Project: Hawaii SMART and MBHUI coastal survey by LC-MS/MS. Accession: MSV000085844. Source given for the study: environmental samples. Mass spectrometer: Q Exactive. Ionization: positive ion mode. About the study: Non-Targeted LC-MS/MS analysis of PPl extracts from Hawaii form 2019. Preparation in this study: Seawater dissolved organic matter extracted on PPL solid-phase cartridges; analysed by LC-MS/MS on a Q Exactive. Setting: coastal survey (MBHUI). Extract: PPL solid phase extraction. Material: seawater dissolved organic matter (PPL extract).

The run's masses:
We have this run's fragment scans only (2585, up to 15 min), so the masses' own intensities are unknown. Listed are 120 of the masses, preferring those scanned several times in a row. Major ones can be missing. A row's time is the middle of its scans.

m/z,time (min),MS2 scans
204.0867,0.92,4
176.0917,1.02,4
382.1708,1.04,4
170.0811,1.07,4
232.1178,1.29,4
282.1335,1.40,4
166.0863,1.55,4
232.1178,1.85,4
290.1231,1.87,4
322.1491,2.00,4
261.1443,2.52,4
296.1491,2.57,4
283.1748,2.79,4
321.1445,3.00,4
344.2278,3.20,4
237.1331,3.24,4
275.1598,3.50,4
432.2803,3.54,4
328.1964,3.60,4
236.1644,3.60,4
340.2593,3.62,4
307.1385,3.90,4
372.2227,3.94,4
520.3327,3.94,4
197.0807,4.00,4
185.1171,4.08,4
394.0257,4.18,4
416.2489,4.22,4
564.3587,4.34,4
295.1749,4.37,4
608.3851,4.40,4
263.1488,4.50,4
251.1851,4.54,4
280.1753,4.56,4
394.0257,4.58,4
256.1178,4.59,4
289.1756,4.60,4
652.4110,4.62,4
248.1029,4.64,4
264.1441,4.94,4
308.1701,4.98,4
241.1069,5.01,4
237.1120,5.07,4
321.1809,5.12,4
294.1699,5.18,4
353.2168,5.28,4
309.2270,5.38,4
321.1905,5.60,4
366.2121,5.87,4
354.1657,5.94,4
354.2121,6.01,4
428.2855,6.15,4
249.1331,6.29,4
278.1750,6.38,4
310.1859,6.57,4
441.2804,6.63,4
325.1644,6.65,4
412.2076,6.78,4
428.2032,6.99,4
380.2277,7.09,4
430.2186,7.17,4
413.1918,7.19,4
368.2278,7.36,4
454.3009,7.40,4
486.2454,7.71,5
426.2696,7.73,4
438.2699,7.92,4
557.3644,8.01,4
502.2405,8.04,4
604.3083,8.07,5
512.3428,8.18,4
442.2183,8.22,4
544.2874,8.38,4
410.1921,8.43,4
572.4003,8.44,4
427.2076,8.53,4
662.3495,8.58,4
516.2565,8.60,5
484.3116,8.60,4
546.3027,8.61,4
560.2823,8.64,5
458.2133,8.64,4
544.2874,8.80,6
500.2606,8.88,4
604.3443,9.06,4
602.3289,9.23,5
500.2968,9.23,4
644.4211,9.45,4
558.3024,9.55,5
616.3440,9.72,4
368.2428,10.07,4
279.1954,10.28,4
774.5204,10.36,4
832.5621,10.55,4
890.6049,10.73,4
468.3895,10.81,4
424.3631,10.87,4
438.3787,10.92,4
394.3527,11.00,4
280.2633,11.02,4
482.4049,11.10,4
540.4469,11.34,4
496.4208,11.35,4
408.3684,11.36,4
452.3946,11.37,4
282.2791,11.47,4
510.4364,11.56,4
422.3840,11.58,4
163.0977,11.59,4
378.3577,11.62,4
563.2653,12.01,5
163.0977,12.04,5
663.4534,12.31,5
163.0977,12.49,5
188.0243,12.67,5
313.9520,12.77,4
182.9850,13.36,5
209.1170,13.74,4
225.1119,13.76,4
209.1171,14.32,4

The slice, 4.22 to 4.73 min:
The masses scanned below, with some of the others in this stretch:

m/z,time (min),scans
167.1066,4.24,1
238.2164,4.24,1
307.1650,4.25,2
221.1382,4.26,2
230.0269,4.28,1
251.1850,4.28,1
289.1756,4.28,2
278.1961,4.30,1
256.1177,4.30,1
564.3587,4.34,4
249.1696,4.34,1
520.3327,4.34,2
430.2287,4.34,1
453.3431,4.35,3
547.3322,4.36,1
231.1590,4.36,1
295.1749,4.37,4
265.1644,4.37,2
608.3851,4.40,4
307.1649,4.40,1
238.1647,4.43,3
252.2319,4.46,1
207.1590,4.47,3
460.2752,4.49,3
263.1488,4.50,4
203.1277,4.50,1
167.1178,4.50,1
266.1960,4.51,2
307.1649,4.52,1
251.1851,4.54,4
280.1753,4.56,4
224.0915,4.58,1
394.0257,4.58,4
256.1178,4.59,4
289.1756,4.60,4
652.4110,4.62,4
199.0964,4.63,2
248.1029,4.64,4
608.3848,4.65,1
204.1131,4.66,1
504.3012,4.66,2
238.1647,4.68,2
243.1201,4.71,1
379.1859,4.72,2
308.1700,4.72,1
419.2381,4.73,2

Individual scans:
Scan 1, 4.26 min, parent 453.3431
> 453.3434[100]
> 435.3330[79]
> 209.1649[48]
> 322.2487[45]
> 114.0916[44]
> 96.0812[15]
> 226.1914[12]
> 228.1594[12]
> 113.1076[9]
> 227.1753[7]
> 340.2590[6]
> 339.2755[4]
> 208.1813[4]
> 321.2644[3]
Composition C24H45N4O4+; not identified further. (p = 0.99). Class: Lactams.
Peaks:
- m/z 453.3434 C24H45N4O4+ precursor
- m/z 435.3330 C24H43N4O3+ loss of H2O
- m/z 339.2755 C18H35N4O2+ loss of C6H10O2
- m/z 228.1594 C12H22NO3+
- m/z 227.1753 C12H23N2O2+
- m/z 226.1914 C12H24N3O+
- m/z 209.1649 C12H21N2O+
- m/z 208.1813 C12H22N3+
- m/z 114.0916 C6H12NO+
- m/z 113.1076 C6H13N2+
- m/z 96.0812 C6H10N+

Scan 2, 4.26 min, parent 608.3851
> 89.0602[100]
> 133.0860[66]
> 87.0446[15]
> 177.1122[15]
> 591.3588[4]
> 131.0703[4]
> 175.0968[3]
C26H54O14, [M+NH4]+: HO-PEG13-OH or an isomer (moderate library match). C(O)COCCOCCOCCOCCOCCOCCOCCOCCOCCOCCOCCOCCO.
Peaks:
- m/z 177.1122 C8H17O4+
- m/z 133.0860 C6H13O3+
- m/z 89.0602 C4H9O2+
- m/z 87.0446 C4H7O2+

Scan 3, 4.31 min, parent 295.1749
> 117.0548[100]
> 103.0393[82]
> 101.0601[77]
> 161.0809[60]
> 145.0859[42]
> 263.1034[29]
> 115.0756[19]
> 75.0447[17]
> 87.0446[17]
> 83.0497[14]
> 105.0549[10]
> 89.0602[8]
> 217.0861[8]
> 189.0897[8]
Best ion formula, uncertain: C13H27O7+. (p = 0.84).
Peaks:
- m/z 161.0809 C7H13O4+ loss of C6H14O3
- m/z 145.0859 C7H13O3+ loss of C6H14O4
- m/z 117.0548 C5H9O3+ loss of C8H18O4
- m/z 115.0756 C6H11O2+ loss of C7H16O5
- m/z 105.0549 C4H9O3+ loss of C9H18O4
- m/z 103.0393 C4H7O3+ loss of C9H20O4
- m/z 101.0601 C5H9O2+ loss of C8H18O5
- m/z 89.0602 C4H9O2+
- m/z 87.0446 C4H7O2+
- m/z 83.0497 C5H7O+
- m/z 75.0447 C3H7O2+

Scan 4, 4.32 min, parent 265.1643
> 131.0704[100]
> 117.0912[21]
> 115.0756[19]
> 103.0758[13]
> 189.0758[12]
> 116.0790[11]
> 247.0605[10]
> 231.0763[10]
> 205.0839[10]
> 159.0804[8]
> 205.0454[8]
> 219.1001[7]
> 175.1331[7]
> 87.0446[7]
Likely formula C12H24O6 ([M+H]+, ion C12H25O6+). (p = 0.87).
Peaks:
- m/z 175.1331 C9H19O3+ loss of C3H6O3
- m/z 131.0704 C6H11O3+ loss of C6H14O3
- m/z 117.0912 C6H13O2+ loss of C6H12O4
- m/z 115.0756 C6H11O2+ loss of C6H14O4
- m/z 103.0758 C5H11O2+ loss of C7H14O4
- m/z 87.0446 C4H7O2+ loss of C8H18O4
Candidates for C12H24O6 [M+H]+, with the chance of each:
- 2-[2-(2-hydroxypropoxy)propoxy]propyl 2-hydroxypropanoate, CC(O)COC(C)COC(C)COC(=O)C(C)O: 10%
- CC(O)COC(C)COC(C)COC(C)C(=O)O (in silico): 5%
- none of these: 85%

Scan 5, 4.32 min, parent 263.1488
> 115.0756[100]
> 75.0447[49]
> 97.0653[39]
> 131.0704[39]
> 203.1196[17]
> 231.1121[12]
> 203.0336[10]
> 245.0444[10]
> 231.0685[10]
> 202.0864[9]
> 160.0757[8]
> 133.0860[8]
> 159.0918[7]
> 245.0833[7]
Likely formula C12H22O6 ([M+H]+, ion C12H23O6+). (p = 0.96).
Peaks:
- m/z 133.0860 C6H13O3+ loss of C6H10O3
- m/z 131.0704 C6H11O3+ loss of C6H12O3
- m/z 115.0756 C6H11O2+ loss of C6H12O4
- m/z 97.0653 C6H9O+ loss of C6H14O5
- m/z 75.0447 C3H7O2+ loss of C9H16O4

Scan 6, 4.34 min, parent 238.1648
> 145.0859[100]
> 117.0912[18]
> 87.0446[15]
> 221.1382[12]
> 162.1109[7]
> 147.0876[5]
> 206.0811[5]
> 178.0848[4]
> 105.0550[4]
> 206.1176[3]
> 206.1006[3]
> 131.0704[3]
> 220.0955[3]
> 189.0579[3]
Likely formula C10H20O5 ([M+NH4]+, ion C10H24NO5+). (p = 0.94).
Peaks:
- m/z 221.1382 C10H21O5+ loss of NH3
- m/z 145.0859 C7H13O3+
- m/z 117.0912 C6H13O2+ loss of C4H11NO3
- m/z 105.0550 C4H9O3+ loss of C6H15NO2
- m/z 87.0446 C4H7O2+

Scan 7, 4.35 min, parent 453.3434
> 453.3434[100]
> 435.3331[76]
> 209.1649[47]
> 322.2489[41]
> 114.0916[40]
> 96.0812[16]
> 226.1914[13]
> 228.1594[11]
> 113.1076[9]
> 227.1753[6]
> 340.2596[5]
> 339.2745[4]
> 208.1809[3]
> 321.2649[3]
Composition C24H45N4O4+; not identified further. (p = 0.99). Class: Lactams.
Peaks:
- m/z 453.3434 C24H45N4O4+ precursor
- m/z 435.3331 C24H43N4O3+ loss of H2O
- m/z 340.2596 C18H34N3O3+ loss of C6H11NO
- m/z 228.1594 C12H22NO3+
- m/z 227.1753 C12H23N2O2+
- m/z 226.1914 C12H24N3O+
- m/z 209.1649 C12H21N2O+
- m/z 208.1809 C12H22N3+
- m/z 114.0916 C6H12NO+
- m/z 113.1076 C6H13N2+
- m/z 96.0812 C6H10N+

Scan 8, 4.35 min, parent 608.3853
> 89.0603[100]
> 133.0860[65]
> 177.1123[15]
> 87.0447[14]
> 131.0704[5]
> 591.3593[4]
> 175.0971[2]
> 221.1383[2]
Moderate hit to HO-PEG13-OH, OCCOCCOCCOCCOCCOCCOCCOCCOCCOCCOCCOCCOCCO; C26H54O14 as [M+NH4]+. The formula is firmer than the structure.
Peaks:
- m/z 221.1383 C10H21O5+
- m/z 177.1123 C8H17O4+
- m/z 133.0860 C6H13O3+
- m/z 89.0603 C4H9O2+
- m/z 87.0447 C4H7O2+

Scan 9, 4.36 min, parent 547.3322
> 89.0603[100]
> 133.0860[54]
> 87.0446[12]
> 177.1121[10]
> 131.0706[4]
Likely dodecaethylene glycol, OCCOCCOCCOCCOCCOCCOCCOCCOCCOCCOCCOCCO (C24H50O13, [M+H]+). (p = 0.84). Class: Organooxygen compounds.
Peaks:
- m/z 177.1121 C8H17O4+ from *CCOCCOCCOCCO
- m/z 133.0860 C6H13O3+ from *CCOCCOCCO
- m/z 89.0603 C4H9O2+ from *CCOCCO
- m/z 87.0446 C4H7O2+
Candidates for C24H50O13 [M+H]+, with the chance of each:
- dodecaethylene glycol, OCCOCCOCCOCCOCCOCCOCCOCCOCCOCCOCCOCCO: 84%
- none of these: 16%

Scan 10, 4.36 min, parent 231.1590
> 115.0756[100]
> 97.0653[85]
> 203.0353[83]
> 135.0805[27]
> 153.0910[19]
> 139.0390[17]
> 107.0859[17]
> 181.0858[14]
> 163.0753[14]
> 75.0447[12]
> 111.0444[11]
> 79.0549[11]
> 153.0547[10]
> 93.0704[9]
Composition C12H23O4+; not identified further. (p = 0.91).
Peaks:
- m/z 153.0910 C9H13O2+
- m/z 135.0805 C9H11O+
- m/z 115.0756 C6H11O2+ loss of C6H12O2
- m/z 111.0444 C6H7O2+
- m/z 107.0859 C8H11+
- m/z 97.0653 C6H9O+ loss of C6H14O3
- m/z 93.0704 C7H9+
- m/z 79.0549 C6H7+
- m/z 75.0447 C3H7O2+ loss of C9H16O2

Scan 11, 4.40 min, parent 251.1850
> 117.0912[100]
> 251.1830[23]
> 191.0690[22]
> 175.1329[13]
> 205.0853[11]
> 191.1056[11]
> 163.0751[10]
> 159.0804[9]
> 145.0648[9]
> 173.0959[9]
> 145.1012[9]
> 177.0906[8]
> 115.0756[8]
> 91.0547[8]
Likely formula C12H26O5 ([M+H]+, ion C12H27O5+). (p = 0.96). Class: Organooxygen compounds.
Peaks:
- m/z 175.1329 C9H19O3+ loss of C3H8O2
- m/z 117.0912 C6H13O2+ loss of C6H14O3
- m/z 115.0756 C6H11O2+
- m/z 91.0547 C7H7+

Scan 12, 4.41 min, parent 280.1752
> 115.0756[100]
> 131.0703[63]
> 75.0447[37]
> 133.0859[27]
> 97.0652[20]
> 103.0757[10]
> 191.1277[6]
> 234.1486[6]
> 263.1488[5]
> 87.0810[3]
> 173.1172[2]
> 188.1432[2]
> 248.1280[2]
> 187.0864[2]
Comes out with scan 5, and the two masses fit one molecule, C12H22O6, as [M+H]+ there and [M+NH4]+ here. So this ion is probably C12H26NO6+.
Peaks:
- m/z 263.1488 C12H23O6+ loss of NH3
- m/z 191.1277 C9H19O4+ loss of C3H7NO2
- m/z 133.0859 C6H13O3+ loss of C6H13NO3
- m/z 131.0703 C6H11O3+ loss of C6H15NO3
- m/z 115.0756 C6H11O2+ loss of C6H15NO4
- m/z 103.0757 C5H11O2+ loss of C7H15NO4
- m/z 97.0652 C6H9O+
- m/z 75.0447 C3H7O2+

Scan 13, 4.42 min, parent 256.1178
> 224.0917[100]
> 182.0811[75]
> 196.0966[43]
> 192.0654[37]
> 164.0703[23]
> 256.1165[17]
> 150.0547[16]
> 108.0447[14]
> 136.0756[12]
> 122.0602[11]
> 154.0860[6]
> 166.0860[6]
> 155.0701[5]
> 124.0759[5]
Composition C12H18NO5+; not identified further. (p = 1.00).
Peaks:
- m/z 256.1165 C12H18NO5+ precursor
- m/z 224.0917 C11H14NO4+ loss of CH4O
- m/z 196.0966 C10H14NO3+ loss of C2H4O2
- m/z 192.0654 C10H10NO3+
- m/z 182.0811 C9H12NO3+ loss of C3H6O2
- m/z 166.0860 C9H12NO2+ loss of C3H6O3
- m/z 164.0703 C9H10NO2+ loss of C3H8O3
- m/z 155.0701 C8H11O3+ loss of C4H7NO2
- m/z 154.0860 C8H12NO2+ loss of C4H6O3
- m/z 150.0547 C8H8NO2+ loss of C4H10O3
- m/z 136.0756 C8H10NO+ loss of C4H8O4
- m/z 124.0759 C7H10NO+ loss of C5H8O4
- m/z 122.0602 C7H8NO+ loss of C5H10O4
- m/z 108.0447 C6H6NO+ loss of C6H12O4

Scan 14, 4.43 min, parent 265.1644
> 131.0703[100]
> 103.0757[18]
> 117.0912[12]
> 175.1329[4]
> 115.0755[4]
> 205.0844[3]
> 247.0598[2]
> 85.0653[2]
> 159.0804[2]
Likely formula C12H24O6 ([M+H]+, ion C12H25O6+). (p = 0.96).
Peaks:
- m/z 131.0703 C6H11O3+ loss of C6H14O3
- m/z 117.0912 C6H13O2+ loss of C6H12O4
- m/z 103.0757 C5H11O2+ loss of C7H14O4
Candidates for C12H24O6 [M+H]+, with the chance of each:
- CC(O)COC(C)COC(C)COC(C)C(=O)O (in silico): 15%
- 2-[2-(2-hydroxypropoxy)propoxy]propyl 2-hydroxypropanoate, CC(O)COC(C)COC(C)COC(=O)C(C)O: 5%
- 18-Crown-6, C1COCCOCCOCCOCCOCCO1: 3%
- none of these: 77%

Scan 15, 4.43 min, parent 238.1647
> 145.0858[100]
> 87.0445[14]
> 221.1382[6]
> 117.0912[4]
Likely formula C10H20O5 ([M+NH4]+, ion C10H24NO5+). (p = 0.99).
Peaks:
- m/z 221.1382 C10H21O5+ loss of NH3
- m/z 145.0858 C7H13O3+
- m/z 87.0445 C4H7O2+

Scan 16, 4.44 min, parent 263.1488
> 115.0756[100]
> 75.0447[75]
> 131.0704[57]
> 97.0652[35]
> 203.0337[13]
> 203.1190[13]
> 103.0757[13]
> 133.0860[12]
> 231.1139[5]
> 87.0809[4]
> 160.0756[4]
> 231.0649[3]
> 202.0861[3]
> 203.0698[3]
Likely formula C12H22O6 ([M+H]+, ion C12H23O6+). (p = 0.97).
Peaks:
- m/z 133.0860 C6H13O3+ loss of C6H10O3
- m/z 131.0704 C6H11O3+ loss of C6H12O3
- m/z 115.0756 C6H11O2+ loss of C6H12O4
- m/z 103.0757 C5H11O2+ loss of C7H12O4
- m/z 97.0652 C6H9O+ loss of C6H14O5
- m/z 87.0809 C5H11O+ loss of C7H12O5
- m/z 75.0447 C3H7O2+ loss of C9H16O4

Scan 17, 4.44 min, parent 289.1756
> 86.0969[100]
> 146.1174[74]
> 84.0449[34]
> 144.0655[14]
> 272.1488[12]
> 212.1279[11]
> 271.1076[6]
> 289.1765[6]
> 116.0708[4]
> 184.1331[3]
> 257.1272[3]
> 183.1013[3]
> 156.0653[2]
Likely formula C13H24N2O5 ([M+H]+, ion C13H25N2O5+). (p = 0.99). Class: Carboxylic acids and derivatives.
Peaks:
- m/z 289.1765 C13H25N2O5+ precursor
- m/z 212.1279 C11H18NO3+ loss of C2H7NO2
- m/z 146.1174 C7H16NO2+ loss of C6H9NO3
- m/z 144.0655 C6H10NO3+ loss of C7H15NO2
- m/z 116.0708 C5H10NO2+ loss of C8H15NO3
- m/z 86.0969 C5H12N+
- m/z 84.0449 C4H6NO+
Candidates for C13H24N2O5 [M+H]+, with the chance of each:
- COC(=O)C(N)CCC(=O)NC(CC(C)C)C(=O)OC (in silico): 13%
- none of these: 87%

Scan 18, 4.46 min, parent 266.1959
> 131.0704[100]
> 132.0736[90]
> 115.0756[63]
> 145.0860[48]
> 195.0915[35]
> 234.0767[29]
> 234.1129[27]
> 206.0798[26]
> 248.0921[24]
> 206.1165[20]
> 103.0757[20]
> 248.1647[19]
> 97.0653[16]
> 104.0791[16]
Likely formula C12H24O5 ([M+NH4]+, ion C12H28NO5+).

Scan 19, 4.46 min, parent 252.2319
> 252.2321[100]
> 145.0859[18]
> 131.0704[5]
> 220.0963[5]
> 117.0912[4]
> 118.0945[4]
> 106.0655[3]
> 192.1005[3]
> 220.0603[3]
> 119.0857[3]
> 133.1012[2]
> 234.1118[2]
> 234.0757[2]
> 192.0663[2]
Best ion formula, uncertain: C16H30NO+. The call may need more than this one scan.

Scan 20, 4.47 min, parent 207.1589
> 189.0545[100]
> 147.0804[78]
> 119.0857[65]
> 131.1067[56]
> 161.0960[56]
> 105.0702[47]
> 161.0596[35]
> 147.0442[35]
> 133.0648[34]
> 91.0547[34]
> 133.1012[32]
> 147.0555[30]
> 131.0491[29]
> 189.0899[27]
Composition C10H23O4+; not identified further. This scan alone may not settle the call. Some main peaks are unassigned, so the spectrum may be mixed.

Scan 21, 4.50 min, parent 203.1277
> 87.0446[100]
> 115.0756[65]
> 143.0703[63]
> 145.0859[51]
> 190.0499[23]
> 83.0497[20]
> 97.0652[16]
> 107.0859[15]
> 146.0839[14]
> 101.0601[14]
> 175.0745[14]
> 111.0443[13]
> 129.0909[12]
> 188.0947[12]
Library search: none. Formula: undetermined. Fragments with one fitting formula: 145.0859 C7H13O3+, 143.0703 C7H11O3+, 115.0756 C6H11O2+, 101.0601 C5H9O2+, 97.0652 C6H9O+, 87.0446 C4H7O2+, 83.0497 C5H7O+.

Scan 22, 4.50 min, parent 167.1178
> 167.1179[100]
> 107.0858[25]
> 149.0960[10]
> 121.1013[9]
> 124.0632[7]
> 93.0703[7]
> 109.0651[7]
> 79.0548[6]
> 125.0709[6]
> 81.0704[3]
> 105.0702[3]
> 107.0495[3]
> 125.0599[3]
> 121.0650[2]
Likely formula C9H14N2O ([M+H]+, ion C9H15N2O+). (p = 0.76).
Peaks:
- m/z 167.1179 C9H15N2O+ precursor
- m/z 125.0709 C6H9N2O+ loss of C3H6
- m/z 124.0632 C6H8N2O+•
- m/z 121.0650 C8H9O+ loss of CH6N2
- m/z 109.0651 C7H9O+ loss of C2H6N2
- m/z 107.0858 C8H11+ loss of CH4N2O
- m/z 107.0495 C7H7O+ loss of C2H8N2
- m/z 105.0702 C8H9+ loss of CH6N2O
- m/z 93.0703 C7H9+ loss of C2H6N2O
- m/z 81.0704 C6H9+ loss of C3H6N2O
- m/z 79.0548 C6H7+ loss of C3H8N2O

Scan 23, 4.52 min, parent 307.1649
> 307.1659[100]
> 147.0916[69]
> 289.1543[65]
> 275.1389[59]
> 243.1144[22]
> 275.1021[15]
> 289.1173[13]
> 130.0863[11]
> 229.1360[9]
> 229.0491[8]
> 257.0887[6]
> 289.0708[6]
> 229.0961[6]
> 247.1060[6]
Composition C16H23N2O4+; not identified further. (p = 0.95).
Peaks:
- m/z 307.1659 C16H23N2O4+ precursor
- m/z 275.1389 C15H19N2O3+ loss of CH4O
- m/z 243.1144 C14H15N2O2+
- m/z 147.0916 C9H11N2+ loss of C7H12O4
- m/z 130.0863 C6H12NO2+ loss of C10H11NO2

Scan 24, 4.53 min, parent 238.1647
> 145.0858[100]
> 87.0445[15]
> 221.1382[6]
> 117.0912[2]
Likely formula C10H20O5 ([M+NH4]+, ion C10H24NO5+). (p = 0.99).
Peaks:
- m/z 221.1382 C10H21O5+ loss of NH3
- m/z 145.0858 C7H13O3+
- m/z 87.0445 C4H7O2+

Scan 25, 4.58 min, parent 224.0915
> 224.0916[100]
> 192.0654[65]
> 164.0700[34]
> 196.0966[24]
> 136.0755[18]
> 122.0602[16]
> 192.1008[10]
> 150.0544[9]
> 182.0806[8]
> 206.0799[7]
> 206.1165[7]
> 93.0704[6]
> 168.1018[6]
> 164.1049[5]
Composition C11H14NO4+; not identified further. (p = 1.00).
Peaks:
- m/z 224.0916 C11H14NO4+ precursor
- m/z 196.0966 C10H14NO3+ loss of CO
- m/z 192.0654 C10H10NO3+ loss of CH4O
- m/z 168.1018 C9H14NO2+ loss of C2O2
- m/z 136.0755 C8H10NO+ loss of C3H4O3
- m/z 122.0602 C7H8NO+ loss of C4H6O3
- m/z 93.0704 C7H9+ loss of C4H5NO4

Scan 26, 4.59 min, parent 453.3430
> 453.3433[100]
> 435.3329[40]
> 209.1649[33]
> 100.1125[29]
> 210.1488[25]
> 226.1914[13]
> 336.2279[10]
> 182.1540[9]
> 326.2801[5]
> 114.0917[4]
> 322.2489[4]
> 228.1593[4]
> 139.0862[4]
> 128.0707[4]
Composition C24H45N4O4+; not identified further. (p = 1.00). Class: Lactams.
Peaks:
- m/z 453.3433 C24H45N4O4+ precursor
- m/z 322.2489 C18H32N3O2+ loss of C6H13NO2
- m/z 228.1593 C12H22NO3+
- m/z 226.1914 C12H24N3O+
- m/z 210.1488 C12H20NO2+
- m/z 209.1649 C12H21N2O+
- m/z 182.1540 C11H20NO+
- m/z 139.0862 C7H11N2O+
- m/z 128.0707 C6H10NO2+
- m/z 114.0917 C6H12NO+
- m/z 100.1125 C6H14N+

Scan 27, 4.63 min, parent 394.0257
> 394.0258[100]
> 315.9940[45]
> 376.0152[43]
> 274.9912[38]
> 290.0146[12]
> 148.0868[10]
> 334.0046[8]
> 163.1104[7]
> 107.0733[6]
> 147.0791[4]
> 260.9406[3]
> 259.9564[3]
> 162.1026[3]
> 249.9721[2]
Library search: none. Formula: undetermined. Neutral losses: C2H4O2 to 334.0046. Fragments with one fitting formula: 162.1026 C9H12N3+.

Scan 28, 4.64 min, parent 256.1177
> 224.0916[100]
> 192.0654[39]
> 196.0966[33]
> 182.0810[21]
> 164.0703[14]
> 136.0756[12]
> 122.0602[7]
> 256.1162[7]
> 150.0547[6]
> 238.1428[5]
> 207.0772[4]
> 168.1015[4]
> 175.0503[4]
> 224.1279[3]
Likely formula C12H17NO5 ([M+H]+, ion C12H18NO5+). (p = 0.93).
Peaks:
- m/z 256.1162 C12H18NO5+ precursor
- m/z 224.0916 C11H14NO4+ loss of CH4O
- m/z 196.0966 C10H14NO3+ loss of C2H4O2
- m/z 192.0654 C10H10NO3+
- m/z 182.0810 C9H12NO3+ loss of C3H6O2
- m/z 164.0703 C9H10NO2+ loss of C3H8O3
- m/z 150.0547 C8H8NO2+ loss of C4H10O3
- m/z 136.0756 C8H10NO+ loss of C4H8O4
- m/z 122.0602 C7H8NO+ loss of C5H10O4
Candidates for C12H17NO5 [M+H]+, with the chance of each:
- COC(=O)CCC1(C)C=C(CC(=O)OC)NC1=O: 8%
- COC(=O)C=C1CNC(=O)C1(C)CCC(=O)OC: 6%
- COC(=O)CCC1C(=O)NC2(C)OC(=O)CC12C: 4%
- none of these: 82%

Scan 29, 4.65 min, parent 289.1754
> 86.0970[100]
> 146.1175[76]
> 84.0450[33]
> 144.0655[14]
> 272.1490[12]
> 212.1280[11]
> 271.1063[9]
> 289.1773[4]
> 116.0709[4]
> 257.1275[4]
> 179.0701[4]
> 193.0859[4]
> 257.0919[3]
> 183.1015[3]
Likely formula C13H24N2O5 ([M+H]+, ion C13H25N2O5+). (p = 0.97). Class: Carboxylic acids and derivatives.
Peaks:
- m/z 289.1773 C13H25N2O5+ precursor
- m/z 212.1280 C11H18NO3+ loss of C2H7NO2
- m/z 146.1175 C7H16NO2+ loss of C6H9NO3
- m/z 144.0655 C6H10NO3+ loss of C7H15NO2
- m/z 116.0709 C5H10NO2+ loss of C8H15NO3
- m/z 86.0970 C5H12N+
- m/z 84.0450 C4H6NO+
Candidates for C13H24N2O5 [M+H]+, with the chance of each:
- COC(=O)C(N)CCC(=O)NC(CC(C)C)C(=O)OC (in silico): 13%
- none of these: 87%

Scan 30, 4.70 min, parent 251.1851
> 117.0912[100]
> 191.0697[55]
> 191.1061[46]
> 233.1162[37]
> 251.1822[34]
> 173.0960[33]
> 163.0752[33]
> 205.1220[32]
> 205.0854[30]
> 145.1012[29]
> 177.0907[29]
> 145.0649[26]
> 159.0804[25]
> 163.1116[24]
Likely formula C12H26O5 ([M+H]+, ion C12H27O5+). Some main peaks are unassigned, so the spectrum may be mixed.

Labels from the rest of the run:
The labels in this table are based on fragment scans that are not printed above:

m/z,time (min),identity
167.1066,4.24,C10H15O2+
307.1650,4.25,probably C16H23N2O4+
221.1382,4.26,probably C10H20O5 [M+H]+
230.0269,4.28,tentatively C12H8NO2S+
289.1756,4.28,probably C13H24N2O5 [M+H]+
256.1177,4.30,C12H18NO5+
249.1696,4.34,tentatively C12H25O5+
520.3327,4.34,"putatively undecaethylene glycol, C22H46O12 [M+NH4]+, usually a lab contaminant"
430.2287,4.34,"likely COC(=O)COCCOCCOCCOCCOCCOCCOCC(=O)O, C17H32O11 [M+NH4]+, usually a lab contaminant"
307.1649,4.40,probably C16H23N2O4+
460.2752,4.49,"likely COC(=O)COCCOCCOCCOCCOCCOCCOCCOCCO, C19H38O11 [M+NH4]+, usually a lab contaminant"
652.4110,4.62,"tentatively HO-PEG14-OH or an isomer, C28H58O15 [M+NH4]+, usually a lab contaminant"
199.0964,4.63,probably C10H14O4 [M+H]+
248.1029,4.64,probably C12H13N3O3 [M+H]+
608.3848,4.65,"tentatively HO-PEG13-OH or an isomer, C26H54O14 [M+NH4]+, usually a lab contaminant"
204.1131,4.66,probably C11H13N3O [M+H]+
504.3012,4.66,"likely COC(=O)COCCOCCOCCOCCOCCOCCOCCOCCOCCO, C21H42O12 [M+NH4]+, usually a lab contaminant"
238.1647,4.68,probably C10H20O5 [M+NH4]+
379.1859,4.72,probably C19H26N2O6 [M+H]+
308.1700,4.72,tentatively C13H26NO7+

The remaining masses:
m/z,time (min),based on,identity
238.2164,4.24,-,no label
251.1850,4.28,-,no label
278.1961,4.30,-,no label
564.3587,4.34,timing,"probably [M+NH4]+ of the molecule that gives 547.3322 (likely dodecaethylene glycol), usually a lab contaminant"
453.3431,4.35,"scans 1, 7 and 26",C24H45N4O4+
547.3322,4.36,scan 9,"likely dodecaethylene glycol, C24H50O13 [M+H]+, usually a lab contaminant"
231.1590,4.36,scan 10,C12H23O4+
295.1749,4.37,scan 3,tentatively C13H27O7+
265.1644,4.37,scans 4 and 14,probably C12H24O6 [M+H]+
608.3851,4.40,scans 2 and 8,"tentatively HO-PEG13-OH or an isomer, C26H54O14 [M+NH4]+, usually a lab contaminant"
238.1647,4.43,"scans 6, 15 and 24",probably C10H20O5 [M+NH4]+
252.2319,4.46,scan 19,tentatively C16H30NO+
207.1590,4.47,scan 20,probably C10H23O4+ (the spectrum may be mixed)
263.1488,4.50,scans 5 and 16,probably C12H22O6 [M+H]+
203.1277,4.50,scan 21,no label
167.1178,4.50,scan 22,probably C9H14N2O [M+H]+
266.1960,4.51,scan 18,probably C12H24O5 [M+NH4]+
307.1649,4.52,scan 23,C16H23N2O4+
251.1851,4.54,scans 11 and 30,probably C12H26O5 [M+H]+
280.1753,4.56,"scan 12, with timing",probably [M+NH4]+ of the molecule that gives 263.1488 (C12H22O6)
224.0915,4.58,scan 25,C11H14NO4+
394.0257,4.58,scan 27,no label
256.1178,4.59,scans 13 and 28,probably C12H17NO5 [M+H]+
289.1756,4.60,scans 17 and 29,probably C13H24N2O5 [M+H]+
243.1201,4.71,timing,probably [M+Na]+ of the molecule that gives 238.1647 (C10H20O5)
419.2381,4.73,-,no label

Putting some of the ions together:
- At 4.36 min, 2 masses probably come from one molecule, likely dodecaethylene glycol (C24H50O13), usually a lab contaminant: 547.3322 [M+H]+ and 564.3587 [M+NH4]+.
- At 4.50 min, 2 masses probably come from one molecule, C12H22O6: 263.1488 [M+H]+ and 280.1753 [M+NH4]+.
- At 4.68 min, 2 masses probably come from one molecule, C10H20O5: 238.1647 [M+NH4]+ and 243.1201 [M+Na]+.